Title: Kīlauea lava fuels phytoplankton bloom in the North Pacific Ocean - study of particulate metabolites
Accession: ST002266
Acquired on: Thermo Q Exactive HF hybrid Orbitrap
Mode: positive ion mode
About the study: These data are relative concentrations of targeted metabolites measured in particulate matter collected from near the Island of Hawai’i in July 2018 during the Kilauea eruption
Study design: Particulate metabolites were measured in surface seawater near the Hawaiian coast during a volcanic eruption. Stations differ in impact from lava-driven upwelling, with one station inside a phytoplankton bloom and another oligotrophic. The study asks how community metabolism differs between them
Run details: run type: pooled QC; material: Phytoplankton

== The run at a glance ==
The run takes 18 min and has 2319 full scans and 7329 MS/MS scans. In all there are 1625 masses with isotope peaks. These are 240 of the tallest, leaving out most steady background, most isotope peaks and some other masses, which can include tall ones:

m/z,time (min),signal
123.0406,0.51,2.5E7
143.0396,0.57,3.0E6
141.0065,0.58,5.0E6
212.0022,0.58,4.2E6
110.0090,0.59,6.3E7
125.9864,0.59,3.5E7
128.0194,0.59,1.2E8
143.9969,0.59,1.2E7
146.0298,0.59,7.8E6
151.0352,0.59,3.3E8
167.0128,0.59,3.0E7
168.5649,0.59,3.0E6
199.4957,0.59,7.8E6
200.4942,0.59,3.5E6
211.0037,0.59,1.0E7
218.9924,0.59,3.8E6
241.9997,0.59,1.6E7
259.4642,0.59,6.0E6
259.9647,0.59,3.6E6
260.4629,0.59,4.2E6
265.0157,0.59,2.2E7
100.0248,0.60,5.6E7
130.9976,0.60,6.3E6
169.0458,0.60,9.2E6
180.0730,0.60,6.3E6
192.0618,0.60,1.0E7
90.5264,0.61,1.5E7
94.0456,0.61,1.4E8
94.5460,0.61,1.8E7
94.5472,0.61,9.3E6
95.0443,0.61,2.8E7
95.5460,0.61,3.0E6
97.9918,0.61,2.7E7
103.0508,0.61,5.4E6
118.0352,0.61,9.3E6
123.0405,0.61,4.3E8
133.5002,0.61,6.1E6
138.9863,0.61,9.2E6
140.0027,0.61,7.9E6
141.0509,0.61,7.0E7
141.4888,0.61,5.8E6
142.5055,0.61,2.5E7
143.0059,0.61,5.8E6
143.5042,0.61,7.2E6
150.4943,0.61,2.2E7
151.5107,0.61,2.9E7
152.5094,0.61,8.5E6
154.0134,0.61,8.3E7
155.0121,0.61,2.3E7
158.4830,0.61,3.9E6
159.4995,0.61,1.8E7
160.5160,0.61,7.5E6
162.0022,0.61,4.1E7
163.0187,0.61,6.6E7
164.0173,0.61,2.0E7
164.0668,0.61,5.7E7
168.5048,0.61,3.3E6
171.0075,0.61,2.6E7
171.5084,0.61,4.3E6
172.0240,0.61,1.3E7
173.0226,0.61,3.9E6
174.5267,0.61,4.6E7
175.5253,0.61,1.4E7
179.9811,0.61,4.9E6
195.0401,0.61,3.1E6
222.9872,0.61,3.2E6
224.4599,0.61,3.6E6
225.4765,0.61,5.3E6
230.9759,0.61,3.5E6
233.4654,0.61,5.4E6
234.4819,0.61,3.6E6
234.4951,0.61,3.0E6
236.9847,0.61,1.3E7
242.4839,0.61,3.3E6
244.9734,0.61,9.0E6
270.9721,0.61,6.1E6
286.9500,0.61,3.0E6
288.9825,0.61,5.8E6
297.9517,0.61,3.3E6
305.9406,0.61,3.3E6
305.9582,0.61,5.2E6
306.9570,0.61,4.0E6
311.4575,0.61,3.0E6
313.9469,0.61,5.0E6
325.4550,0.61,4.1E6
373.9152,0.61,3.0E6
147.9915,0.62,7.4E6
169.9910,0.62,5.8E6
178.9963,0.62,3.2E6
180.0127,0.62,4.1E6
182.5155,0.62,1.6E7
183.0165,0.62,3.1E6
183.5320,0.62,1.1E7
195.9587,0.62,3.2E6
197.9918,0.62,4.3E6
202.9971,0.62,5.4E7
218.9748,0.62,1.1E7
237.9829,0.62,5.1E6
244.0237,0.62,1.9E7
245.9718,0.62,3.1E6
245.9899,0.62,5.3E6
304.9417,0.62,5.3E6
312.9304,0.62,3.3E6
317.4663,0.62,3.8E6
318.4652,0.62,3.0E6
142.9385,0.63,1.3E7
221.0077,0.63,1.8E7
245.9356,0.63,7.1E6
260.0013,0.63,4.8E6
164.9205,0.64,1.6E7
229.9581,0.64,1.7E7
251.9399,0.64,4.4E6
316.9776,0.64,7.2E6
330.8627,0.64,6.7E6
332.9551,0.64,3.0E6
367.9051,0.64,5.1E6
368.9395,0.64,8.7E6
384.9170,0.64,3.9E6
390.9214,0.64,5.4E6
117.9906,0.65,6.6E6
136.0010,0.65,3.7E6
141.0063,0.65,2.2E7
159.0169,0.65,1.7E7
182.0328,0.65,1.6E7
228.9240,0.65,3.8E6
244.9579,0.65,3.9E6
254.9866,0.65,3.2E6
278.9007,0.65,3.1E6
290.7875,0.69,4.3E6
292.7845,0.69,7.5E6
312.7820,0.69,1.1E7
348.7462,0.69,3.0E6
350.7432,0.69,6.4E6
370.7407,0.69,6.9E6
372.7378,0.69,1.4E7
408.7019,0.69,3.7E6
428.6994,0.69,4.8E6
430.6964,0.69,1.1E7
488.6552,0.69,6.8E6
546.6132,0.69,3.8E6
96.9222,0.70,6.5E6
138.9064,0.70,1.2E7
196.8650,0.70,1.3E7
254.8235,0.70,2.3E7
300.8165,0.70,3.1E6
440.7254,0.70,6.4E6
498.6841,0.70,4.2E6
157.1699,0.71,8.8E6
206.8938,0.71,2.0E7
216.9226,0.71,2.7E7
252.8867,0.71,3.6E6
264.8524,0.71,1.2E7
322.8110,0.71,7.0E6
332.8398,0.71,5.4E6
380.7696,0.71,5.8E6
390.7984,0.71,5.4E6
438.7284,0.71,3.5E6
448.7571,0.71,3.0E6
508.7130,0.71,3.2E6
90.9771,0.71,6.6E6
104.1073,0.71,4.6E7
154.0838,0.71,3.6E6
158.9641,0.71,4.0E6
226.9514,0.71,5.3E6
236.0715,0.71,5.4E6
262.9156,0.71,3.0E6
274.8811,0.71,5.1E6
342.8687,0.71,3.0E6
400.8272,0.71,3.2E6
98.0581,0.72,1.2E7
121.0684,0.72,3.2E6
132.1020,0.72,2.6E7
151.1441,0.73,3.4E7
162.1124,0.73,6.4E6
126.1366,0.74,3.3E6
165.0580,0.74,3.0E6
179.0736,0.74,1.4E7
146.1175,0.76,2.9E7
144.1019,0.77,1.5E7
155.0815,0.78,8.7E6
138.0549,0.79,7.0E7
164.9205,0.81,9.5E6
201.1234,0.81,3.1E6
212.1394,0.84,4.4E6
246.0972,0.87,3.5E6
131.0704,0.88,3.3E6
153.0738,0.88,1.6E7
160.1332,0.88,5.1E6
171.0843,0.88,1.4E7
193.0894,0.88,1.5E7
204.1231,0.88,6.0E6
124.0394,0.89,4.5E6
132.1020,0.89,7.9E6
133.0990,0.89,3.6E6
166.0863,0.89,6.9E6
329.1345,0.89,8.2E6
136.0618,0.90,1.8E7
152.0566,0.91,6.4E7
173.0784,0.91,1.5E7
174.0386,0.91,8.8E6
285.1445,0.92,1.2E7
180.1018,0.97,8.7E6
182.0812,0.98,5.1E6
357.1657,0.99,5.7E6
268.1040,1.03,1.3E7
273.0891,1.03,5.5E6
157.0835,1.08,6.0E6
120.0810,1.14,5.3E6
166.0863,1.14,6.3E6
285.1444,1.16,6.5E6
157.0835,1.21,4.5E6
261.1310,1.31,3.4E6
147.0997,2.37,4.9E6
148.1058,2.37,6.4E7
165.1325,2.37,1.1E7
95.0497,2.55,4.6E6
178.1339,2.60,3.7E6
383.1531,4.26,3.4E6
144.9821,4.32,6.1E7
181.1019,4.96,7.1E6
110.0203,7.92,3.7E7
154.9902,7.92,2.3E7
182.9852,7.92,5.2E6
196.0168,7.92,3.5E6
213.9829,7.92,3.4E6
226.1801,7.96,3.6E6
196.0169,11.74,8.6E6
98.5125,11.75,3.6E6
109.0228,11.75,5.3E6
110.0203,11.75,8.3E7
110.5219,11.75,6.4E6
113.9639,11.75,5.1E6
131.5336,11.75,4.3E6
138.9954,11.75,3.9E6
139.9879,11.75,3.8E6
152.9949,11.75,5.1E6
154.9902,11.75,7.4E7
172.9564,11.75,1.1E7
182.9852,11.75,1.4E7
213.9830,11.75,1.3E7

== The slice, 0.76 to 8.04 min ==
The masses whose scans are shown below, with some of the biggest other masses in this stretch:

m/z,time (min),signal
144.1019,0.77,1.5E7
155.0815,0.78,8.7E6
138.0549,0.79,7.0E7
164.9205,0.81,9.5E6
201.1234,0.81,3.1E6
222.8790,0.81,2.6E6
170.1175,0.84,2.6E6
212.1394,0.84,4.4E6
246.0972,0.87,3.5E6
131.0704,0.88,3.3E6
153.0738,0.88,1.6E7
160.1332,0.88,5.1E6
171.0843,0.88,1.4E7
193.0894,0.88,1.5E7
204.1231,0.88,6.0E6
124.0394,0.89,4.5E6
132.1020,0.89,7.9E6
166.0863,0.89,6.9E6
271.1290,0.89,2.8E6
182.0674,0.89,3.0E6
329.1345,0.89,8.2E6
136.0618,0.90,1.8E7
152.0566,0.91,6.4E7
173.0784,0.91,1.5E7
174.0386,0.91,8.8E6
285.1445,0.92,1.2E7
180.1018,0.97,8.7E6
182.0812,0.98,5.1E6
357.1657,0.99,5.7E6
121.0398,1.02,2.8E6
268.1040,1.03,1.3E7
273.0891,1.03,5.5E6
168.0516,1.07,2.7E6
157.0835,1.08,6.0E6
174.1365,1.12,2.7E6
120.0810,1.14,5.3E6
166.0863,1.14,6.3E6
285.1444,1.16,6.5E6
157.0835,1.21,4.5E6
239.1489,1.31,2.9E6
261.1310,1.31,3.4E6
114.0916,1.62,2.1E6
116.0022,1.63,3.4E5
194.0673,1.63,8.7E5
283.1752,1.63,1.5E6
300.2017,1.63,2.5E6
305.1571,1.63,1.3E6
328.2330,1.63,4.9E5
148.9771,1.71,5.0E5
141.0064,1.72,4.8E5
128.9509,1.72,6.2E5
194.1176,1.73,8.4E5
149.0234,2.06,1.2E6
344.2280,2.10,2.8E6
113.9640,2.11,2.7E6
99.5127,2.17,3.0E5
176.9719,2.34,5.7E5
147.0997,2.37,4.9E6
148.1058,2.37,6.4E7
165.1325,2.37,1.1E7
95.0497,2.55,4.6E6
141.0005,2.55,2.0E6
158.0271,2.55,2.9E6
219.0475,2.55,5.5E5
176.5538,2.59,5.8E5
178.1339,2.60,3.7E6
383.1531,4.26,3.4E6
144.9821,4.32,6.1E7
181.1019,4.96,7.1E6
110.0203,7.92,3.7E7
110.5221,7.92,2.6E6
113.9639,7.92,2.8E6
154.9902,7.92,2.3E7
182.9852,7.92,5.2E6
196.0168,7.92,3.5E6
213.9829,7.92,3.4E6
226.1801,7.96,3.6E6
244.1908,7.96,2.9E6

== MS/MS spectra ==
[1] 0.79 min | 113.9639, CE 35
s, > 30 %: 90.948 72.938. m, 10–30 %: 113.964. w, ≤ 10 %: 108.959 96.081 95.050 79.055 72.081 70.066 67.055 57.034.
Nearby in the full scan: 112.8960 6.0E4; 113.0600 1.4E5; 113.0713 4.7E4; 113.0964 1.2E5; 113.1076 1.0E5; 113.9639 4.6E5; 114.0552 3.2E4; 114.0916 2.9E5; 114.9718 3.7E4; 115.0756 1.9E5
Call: No annotation.

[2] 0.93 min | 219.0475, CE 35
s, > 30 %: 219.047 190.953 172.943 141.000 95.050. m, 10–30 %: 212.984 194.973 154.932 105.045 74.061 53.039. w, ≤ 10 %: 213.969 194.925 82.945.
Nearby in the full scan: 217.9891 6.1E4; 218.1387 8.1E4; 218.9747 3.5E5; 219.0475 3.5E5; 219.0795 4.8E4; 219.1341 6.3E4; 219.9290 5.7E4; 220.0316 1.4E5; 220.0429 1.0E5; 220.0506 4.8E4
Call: Diphenylsulfone, O=S(=O)(c1ccccc1)c1ccccc1; C12H10O2S, [M+H]+. No standard was run. The spectrum may be mixed.

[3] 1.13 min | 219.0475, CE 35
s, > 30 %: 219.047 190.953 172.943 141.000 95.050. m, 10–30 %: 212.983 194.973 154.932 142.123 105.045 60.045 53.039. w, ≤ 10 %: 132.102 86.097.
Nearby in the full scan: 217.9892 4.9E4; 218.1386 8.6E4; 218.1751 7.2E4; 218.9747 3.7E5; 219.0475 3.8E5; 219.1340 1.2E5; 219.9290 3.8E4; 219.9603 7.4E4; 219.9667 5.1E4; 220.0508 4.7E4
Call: Diphenylsulfone, O=S(=O)(c1ccccc1)c1ccccc1; C12H10O2S, [M+H]+. No standard was run. Some main peaks are unassigned, so the spectrum may be mixed. The spectrum may be mixed.

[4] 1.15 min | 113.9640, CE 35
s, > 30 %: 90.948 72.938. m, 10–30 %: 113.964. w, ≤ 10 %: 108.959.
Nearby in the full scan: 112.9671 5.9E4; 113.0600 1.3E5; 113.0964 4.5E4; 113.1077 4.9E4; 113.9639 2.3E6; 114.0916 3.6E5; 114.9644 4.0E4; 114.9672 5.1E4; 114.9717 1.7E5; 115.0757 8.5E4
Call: Probably not a sample metabolite as such: iron adduct ion, FeC2H4NO+.

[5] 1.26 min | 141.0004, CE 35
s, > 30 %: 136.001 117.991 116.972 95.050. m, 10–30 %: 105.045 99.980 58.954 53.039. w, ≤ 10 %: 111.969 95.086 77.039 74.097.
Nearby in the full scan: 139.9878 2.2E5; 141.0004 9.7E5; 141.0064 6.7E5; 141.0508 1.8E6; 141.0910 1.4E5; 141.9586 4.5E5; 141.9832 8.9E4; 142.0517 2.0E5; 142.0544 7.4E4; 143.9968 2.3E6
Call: Composition C6H5O2S+; not identified further. Some main peaks are unassigned, so the spectrum may be mixed. The spectrum may be mixed.

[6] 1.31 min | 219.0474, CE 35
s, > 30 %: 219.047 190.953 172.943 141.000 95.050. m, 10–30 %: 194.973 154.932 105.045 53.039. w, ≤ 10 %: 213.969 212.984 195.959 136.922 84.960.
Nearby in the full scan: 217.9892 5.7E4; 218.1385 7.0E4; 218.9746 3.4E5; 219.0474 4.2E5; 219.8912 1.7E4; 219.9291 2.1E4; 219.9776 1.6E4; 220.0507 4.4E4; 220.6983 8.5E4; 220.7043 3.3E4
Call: Diphenylsulfone, O=S(=O)(c1ccccc1)c1ccccc1; C12H10O2S, [M+H]+. No standard was run. Likely class: Benzene and substituted derivatives.
Candidates for C12H10O2S [M+H]+, with the chance of each: Diphenylsulfone, O=S(=O)(c1ccccc1)c1ccccc1 (94%) | something else (6%)
Peaks: 219.047 precursor | 141.000 C6H5O2S+ (piece *S(=O)(=O)c1ccccc1) | 95.050 C6H7O+ | 53.039 C4H5+

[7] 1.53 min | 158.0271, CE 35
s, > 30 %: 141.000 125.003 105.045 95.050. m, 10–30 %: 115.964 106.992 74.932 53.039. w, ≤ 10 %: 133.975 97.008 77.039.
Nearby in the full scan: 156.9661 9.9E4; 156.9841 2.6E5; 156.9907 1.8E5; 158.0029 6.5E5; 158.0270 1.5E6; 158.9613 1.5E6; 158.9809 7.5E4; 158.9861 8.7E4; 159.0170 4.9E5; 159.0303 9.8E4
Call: Composition C6H8NO2S+; not identified further. Likely class: Benzene and substituted derivatives.
Peaks: 141.000 C6H5O2S+ (loss of NH3) | 95.050 C6H7O+ (loss of HNOS) | 77.039 C6H5+ (loss of H3NO2S) | 53.039 C4H5+

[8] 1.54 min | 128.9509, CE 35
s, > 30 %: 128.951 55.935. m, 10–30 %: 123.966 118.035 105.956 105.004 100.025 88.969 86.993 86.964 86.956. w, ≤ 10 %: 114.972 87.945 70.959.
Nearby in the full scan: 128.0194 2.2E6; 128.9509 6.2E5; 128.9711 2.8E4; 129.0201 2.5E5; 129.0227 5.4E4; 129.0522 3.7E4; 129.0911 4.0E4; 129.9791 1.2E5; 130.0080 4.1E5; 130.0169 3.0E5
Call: Likely inorganic or metal-containing ion.

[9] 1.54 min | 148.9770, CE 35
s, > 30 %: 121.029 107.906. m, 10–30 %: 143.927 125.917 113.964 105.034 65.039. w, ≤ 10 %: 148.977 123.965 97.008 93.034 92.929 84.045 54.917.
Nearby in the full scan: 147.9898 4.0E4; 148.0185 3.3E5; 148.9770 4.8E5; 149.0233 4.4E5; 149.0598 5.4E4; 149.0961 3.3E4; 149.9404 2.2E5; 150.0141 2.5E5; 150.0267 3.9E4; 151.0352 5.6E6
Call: No confident match or formula. The spectrum may be mixed.

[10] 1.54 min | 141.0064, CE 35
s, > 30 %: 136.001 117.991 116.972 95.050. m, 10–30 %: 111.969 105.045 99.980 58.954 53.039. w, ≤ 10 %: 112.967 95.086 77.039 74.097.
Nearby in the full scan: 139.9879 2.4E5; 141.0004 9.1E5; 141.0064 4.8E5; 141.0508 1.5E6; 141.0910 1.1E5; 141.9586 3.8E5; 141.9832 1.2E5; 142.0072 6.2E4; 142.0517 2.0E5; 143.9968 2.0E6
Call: No confident match or formula. The spectrum may be mixed.

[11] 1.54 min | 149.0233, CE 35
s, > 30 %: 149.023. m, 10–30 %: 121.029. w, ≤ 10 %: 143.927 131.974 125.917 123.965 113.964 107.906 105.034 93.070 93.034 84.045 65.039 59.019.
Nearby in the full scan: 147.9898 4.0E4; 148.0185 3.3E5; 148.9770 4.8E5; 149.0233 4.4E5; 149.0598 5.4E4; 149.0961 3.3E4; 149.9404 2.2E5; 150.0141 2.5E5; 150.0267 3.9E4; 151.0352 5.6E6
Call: Composition C8H5O3+; not identified further.
Peaks: 149.023 precursor | 121.029 C7H5O2+ (loss of CO) | 105.034 C7H5O+ (loss of CO2) | 93.034 C6H5O+ (loss of C2O2) | 65.039 C5H5+ (loss of C3O3)

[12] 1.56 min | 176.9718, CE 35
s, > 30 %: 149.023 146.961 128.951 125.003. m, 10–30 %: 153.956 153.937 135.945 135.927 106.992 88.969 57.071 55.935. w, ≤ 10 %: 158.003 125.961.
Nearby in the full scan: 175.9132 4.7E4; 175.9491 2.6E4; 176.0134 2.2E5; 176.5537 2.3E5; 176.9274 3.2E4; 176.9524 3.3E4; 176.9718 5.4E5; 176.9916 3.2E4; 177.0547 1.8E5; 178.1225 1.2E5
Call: Probably not a sample metabolite as such: iron adduct ion, FeC3H7NO4+. The spectrum may be mixed.

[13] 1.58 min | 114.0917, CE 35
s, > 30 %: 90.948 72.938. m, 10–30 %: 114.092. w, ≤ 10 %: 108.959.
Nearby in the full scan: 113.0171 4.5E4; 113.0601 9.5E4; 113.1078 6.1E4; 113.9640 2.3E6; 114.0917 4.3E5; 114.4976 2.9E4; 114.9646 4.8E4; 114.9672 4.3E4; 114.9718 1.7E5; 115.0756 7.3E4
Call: Tentative composition C6H12NO+. Some main peaks are unassigned, so the spectrum may be mixed. The spectrum may be mixed.

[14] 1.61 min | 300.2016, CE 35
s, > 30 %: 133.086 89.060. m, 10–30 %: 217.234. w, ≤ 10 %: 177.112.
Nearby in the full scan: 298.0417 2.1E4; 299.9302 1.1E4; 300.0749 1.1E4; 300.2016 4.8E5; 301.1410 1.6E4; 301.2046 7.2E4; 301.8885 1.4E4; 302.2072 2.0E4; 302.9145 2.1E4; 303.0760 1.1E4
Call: Likely Hexaethylene glycol, OCCOCCOCCOCCOCCOCCO (C12H26O7, [M+NH4]+). Likely class: Organooxygen compounds.
Candidates for C12H26O7 [M+NH4]+, with the chance of each: Hexaethylene glycol, OCCOCCOCCOCCOCCOCCO (89%) | something else (11%)
Peaks: 133.086 C6H13O3+ (piece *CCOCCOCCO) | 89.060 C4H9O2+ (piece *CCOCCO)

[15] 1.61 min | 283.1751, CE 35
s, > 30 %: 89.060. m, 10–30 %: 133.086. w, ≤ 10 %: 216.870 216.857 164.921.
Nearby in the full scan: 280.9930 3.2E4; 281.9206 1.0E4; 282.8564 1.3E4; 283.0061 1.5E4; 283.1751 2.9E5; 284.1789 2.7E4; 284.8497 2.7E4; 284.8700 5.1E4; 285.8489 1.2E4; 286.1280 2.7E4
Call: Comes out with scan 14, and the two masses fit one molecule, C12H26O7, as [M+NH4]+ there and [M+H]+ here. Likely Hexaethylene glycol, OCCOCCOCCOCCOCCOCCO (C12H26O7, [M+H]+). Likely class: Organooxygen compounds.
Candidates for C12H26O7 [M+H]+, with the chance of each: Hexaethylene glycol, OCCOCCOCCOCCOCCOCCO (81%) | something else (19%)
Peaks: 133.086 C6H13O3+ (piece *CCOCCOCCO) | 89.060 C4H9O2+ (piece *CCOCCO)

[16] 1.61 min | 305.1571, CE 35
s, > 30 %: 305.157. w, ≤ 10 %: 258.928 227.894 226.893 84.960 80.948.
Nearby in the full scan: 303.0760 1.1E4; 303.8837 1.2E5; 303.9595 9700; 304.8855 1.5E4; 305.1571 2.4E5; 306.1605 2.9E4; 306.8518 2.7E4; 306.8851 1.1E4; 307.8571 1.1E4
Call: Comes out with scan 14, and the two masses fit one molecule, C12H26O7, as [M+NH4]+ there and [M+Na]+ here. That would make the ion C12H26NaO7+.

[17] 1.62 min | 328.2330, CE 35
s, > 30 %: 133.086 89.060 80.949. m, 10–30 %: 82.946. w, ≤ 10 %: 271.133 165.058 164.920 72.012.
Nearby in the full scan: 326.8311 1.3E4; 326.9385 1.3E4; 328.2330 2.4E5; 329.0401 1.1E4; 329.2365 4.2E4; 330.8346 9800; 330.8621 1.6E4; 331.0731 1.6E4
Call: Unknown.

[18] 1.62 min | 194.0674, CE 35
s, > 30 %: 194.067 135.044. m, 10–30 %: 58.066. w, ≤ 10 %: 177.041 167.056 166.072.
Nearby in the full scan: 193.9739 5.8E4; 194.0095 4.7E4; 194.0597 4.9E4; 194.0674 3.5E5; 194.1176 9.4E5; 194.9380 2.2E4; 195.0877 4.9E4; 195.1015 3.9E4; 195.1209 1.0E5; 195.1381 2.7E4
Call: Tentative composition C7H8N5O2+. This spectrum alone may not be enough to confirm it. The spectrum may be mixed.

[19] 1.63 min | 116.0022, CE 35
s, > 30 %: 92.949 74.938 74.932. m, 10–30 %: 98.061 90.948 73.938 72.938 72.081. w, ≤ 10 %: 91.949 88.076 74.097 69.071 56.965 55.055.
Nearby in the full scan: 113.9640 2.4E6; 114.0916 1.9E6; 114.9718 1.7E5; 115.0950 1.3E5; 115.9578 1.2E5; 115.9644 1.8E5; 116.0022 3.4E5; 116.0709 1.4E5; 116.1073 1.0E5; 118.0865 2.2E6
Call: Likely inorganic or metal-containing ion. The spectrum may be mixed.

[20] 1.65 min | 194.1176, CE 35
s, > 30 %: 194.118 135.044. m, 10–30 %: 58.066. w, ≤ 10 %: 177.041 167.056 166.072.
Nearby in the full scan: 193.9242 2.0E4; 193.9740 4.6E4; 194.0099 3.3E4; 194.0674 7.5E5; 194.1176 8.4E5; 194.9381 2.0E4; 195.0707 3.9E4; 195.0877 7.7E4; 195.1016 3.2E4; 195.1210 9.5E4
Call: Tentatively (4-carboxyphenyl)methyl-trimethylazanium, C[N+](C)(C)Cc1ccc(C(=O)O)cc1 (C11H16NO2, [M]+). The spectrum may be mixed.
Candidates for C11H16NO2 [M]+, with the chance of each: (4-carboxyphenyl)methyl-trimethylazanium, C[N+](C)(C)Cc1ccc(C(=O)O)cc1 (57%) | (3-carboxyphenyl)methyl-trimethylazanium, C[N+](C)(C)Cc1cccc(C(=O)O)c1 (6%) | something else (37%)
Peaks: 194.118 precursor | 135.044 C8H7O2+ (loss of C3H9N) | 58.066 C3H8N+

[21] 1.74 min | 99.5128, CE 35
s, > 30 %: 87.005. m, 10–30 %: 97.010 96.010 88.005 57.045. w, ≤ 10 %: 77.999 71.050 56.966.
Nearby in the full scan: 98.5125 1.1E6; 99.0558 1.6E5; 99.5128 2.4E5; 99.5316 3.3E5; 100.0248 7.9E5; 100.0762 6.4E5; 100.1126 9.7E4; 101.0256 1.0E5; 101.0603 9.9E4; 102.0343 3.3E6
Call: Unknown. The spectrum may be mixed.

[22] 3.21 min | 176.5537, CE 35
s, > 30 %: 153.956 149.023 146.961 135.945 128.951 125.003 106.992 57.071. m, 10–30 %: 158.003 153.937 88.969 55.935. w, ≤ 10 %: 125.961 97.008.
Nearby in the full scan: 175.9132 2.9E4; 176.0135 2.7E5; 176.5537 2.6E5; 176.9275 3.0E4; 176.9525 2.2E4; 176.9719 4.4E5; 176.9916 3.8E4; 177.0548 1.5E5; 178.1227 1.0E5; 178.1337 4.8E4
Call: Likely inorganic or metal-containing ion. This scan alone may not settle the call. The spectrum may be mixed.

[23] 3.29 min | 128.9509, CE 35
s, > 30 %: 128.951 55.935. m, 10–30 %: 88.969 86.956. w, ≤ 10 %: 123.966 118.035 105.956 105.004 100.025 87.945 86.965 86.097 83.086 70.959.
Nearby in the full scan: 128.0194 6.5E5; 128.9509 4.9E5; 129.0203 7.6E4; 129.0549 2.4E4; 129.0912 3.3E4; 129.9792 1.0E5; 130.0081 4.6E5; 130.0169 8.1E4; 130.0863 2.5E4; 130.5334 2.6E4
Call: Likely inorganic or metal-containing ion.

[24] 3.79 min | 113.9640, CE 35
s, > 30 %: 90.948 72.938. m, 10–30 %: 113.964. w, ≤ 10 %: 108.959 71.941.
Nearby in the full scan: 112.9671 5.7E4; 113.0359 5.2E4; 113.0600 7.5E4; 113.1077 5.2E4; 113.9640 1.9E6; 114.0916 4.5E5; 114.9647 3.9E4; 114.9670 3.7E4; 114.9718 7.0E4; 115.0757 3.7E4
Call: Probably not a sample metabolite as such: iron adduct ion, FeC2H4NO+.

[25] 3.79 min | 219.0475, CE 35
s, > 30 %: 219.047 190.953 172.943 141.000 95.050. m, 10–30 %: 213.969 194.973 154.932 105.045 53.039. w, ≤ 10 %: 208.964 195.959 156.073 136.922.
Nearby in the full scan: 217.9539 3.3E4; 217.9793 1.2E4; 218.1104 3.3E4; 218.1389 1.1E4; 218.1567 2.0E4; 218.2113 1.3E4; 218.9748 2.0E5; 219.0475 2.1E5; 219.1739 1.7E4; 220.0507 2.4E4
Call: Diphenylsulfone, O=S(=O)(c1ccccc1)c1ccccc1; C12H10O2S, [M+H]+. No standard was run. The spectrum may be mixed.

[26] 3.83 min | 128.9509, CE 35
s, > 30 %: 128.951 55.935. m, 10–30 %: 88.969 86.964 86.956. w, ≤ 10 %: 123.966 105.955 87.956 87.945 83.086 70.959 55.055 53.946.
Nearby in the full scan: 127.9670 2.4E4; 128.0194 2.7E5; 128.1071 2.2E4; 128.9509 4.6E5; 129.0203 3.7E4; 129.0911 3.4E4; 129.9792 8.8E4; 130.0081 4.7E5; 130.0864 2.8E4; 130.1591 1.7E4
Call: Likely inorganic or metal-containing ion.

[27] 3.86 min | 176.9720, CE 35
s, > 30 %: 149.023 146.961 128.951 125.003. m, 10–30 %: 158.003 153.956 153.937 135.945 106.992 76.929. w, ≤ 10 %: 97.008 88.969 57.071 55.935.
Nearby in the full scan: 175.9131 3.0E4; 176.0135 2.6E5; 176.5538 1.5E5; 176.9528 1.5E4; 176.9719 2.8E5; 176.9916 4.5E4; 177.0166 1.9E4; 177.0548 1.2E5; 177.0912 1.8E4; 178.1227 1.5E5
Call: Probably not a sample metabolite as such: iron adduct ion, FeC3H7NO4+. The spectrum may be mixed.

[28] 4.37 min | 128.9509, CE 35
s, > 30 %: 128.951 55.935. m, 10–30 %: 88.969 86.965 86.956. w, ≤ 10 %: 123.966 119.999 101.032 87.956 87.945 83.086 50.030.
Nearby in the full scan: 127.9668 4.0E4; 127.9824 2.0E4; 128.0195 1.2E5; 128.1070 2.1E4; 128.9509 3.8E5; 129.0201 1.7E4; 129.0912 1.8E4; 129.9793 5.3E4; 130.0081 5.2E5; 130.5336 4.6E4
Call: Likely inorganic or metal-containing ion.

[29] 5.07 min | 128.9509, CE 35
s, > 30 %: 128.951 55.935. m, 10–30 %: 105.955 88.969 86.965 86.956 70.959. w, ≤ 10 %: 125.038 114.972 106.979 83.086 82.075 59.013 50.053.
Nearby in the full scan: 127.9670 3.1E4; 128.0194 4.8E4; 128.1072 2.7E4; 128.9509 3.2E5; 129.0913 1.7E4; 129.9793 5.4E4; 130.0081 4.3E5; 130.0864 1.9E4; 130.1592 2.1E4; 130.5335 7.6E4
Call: Likely inorganic or metal-containing ion.

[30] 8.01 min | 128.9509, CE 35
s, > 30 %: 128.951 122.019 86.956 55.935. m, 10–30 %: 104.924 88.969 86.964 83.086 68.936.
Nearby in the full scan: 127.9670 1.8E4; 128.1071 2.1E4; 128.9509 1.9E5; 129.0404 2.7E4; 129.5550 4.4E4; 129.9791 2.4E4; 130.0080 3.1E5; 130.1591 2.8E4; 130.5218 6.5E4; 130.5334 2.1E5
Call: Likely inorganic or metal-containing ion.

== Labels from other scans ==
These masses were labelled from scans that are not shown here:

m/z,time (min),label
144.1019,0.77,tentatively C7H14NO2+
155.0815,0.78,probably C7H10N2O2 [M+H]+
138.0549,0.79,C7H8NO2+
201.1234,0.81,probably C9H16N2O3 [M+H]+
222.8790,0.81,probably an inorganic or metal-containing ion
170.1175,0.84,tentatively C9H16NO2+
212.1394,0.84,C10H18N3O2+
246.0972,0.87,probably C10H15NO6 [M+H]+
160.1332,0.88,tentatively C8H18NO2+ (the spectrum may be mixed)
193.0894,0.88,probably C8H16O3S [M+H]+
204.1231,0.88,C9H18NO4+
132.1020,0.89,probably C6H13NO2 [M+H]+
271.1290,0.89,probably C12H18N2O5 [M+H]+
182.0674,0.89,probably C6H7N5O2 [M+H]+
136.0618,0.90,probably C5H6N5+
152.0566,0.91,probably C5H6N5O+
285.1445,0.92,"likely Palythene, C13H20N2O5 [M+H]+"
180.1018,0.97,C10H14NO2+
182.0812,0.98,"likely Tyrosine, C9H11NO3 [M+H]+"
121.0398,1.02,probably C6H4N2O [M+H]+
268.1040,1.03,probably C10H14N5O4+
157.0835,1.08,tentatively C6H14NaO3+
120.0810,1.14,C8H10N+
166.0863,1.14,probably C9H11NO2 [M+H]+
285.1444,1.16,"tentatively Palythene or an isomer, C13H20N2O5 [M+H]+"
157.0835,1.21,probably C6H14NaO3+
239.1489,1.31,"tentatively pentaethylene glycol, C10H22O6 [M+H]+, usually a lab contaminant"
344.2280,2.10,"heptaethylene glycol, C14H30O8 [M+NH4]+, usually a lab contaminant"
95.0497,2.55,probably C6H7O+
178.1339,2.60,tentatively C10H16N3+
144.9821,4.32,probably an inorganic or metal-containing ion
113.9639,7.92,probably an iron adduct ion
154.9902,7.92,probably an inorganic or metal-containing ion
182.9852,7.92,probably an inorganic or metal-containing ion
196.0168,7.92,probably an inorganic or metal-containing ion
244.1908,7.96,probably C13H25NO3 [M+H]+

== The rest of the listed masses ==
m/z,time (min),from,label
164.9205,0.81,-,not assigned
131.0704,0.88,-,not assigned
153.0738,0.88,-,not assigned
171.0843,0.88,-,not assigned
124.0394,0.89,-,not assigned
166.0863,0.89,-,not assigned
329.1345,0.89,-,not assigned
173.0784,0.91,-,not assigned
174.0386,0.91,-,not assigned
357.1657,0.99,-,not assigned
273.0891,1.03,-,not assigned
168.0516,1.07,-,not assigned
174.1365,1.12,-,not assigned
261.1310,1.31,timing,"probably [M+Na]+ of the molecule that gives 239.1489 (tentatively pentaethylene glycol), usually a lab contaminant"
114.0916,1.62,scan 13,tentatively C6H12NO+ (the spectrum may be mixed)
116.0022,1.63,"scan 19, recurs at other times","probably an inorganic or metal-containing ion (perhaps background, or a peak's tail)"
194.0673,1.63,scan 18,tentatively C7H8N5O2+ (the spectrum may be mixed)
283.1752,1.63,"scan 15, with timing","probably [M+H]+ of the molecule that gives 300.2017 (likely Hexaethylene glycol), usually a lab contaminant"
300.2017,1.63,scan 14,"likely Hexaethylene glycol, C12H26O7 [M+NH4]+, usually a lab contaminant"
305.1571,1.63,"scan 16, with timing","probably [M+Na]+ of the molecule that gives 300.2017 (likely Hexaethylene glycol), usually a lab contaminant"
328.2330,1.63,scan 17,not assigned
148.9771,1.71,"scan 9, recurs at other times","not assigned (perhaps background, or a peak's tail)"
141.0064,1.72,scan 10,not assigned
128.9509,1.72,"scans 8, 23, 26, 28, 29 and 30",probably an inorganic or metal-containing ion
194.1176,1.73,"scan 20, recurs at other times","tentatively (4-carboxyphenyl)methyl-trimethylazanium, C11H16NO2 [M]+ (the spectrum may be mixed), usually a lab contaminant (perhaps background, or a peak's tail)"
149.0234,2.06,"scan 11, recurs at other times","C8H5O3+ (perhaps background, or a peak's tail)"
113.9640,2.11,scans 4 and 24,probably an iron adduct ion
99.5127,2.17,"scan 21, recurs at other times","not assigned (perhaps background, or a peak's tail)"
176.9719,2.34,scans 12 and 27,probably an iron adduct ion
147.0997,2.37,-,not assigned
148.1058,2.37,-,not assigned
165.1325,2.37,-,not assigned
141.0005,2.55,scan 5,probably C6H5O2S+ (the spectrum may be mixed)
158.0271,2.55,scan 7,C6H8NO2S+
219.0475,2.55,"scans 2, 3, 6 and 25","likely Diphenylsulfone, C12H10O2S [M+H]+ (the spectrum may be mixed), usually a lab contaminant"
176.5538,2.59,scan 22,probably an inorganic or metal-containing ion
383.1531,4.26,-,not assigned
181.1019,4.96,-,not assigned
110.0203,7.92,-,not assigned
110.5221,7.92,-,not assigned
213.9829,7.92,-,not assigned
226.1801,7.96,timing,probably [M+H-H2O]+ of the molecule that gives 244.1908 (C13H25NO3)

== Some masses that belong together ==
- At 1.31 min, 2 masses probably come from one molecule, tentatively pentaethylene glycol (C10H22O6), usually a lab contaminant: 239.1489 [M+H]+ and 261.1310 [M+Na]+.
- At 1.63 min, 3 masses probably come from one molecule, likely Hexaethylene glycol (C12H26O7), usually a lab contaminant: 300.2017 [M+NH4]+, 283.1752 [M+H]+ and 305.1571 [M+Na]+.
- At 7.96 min, 2 masses probably come from one molecule, C13H25NO3: 244.1908 [M+H]+ and 226.1801 [M+H-H2O]+.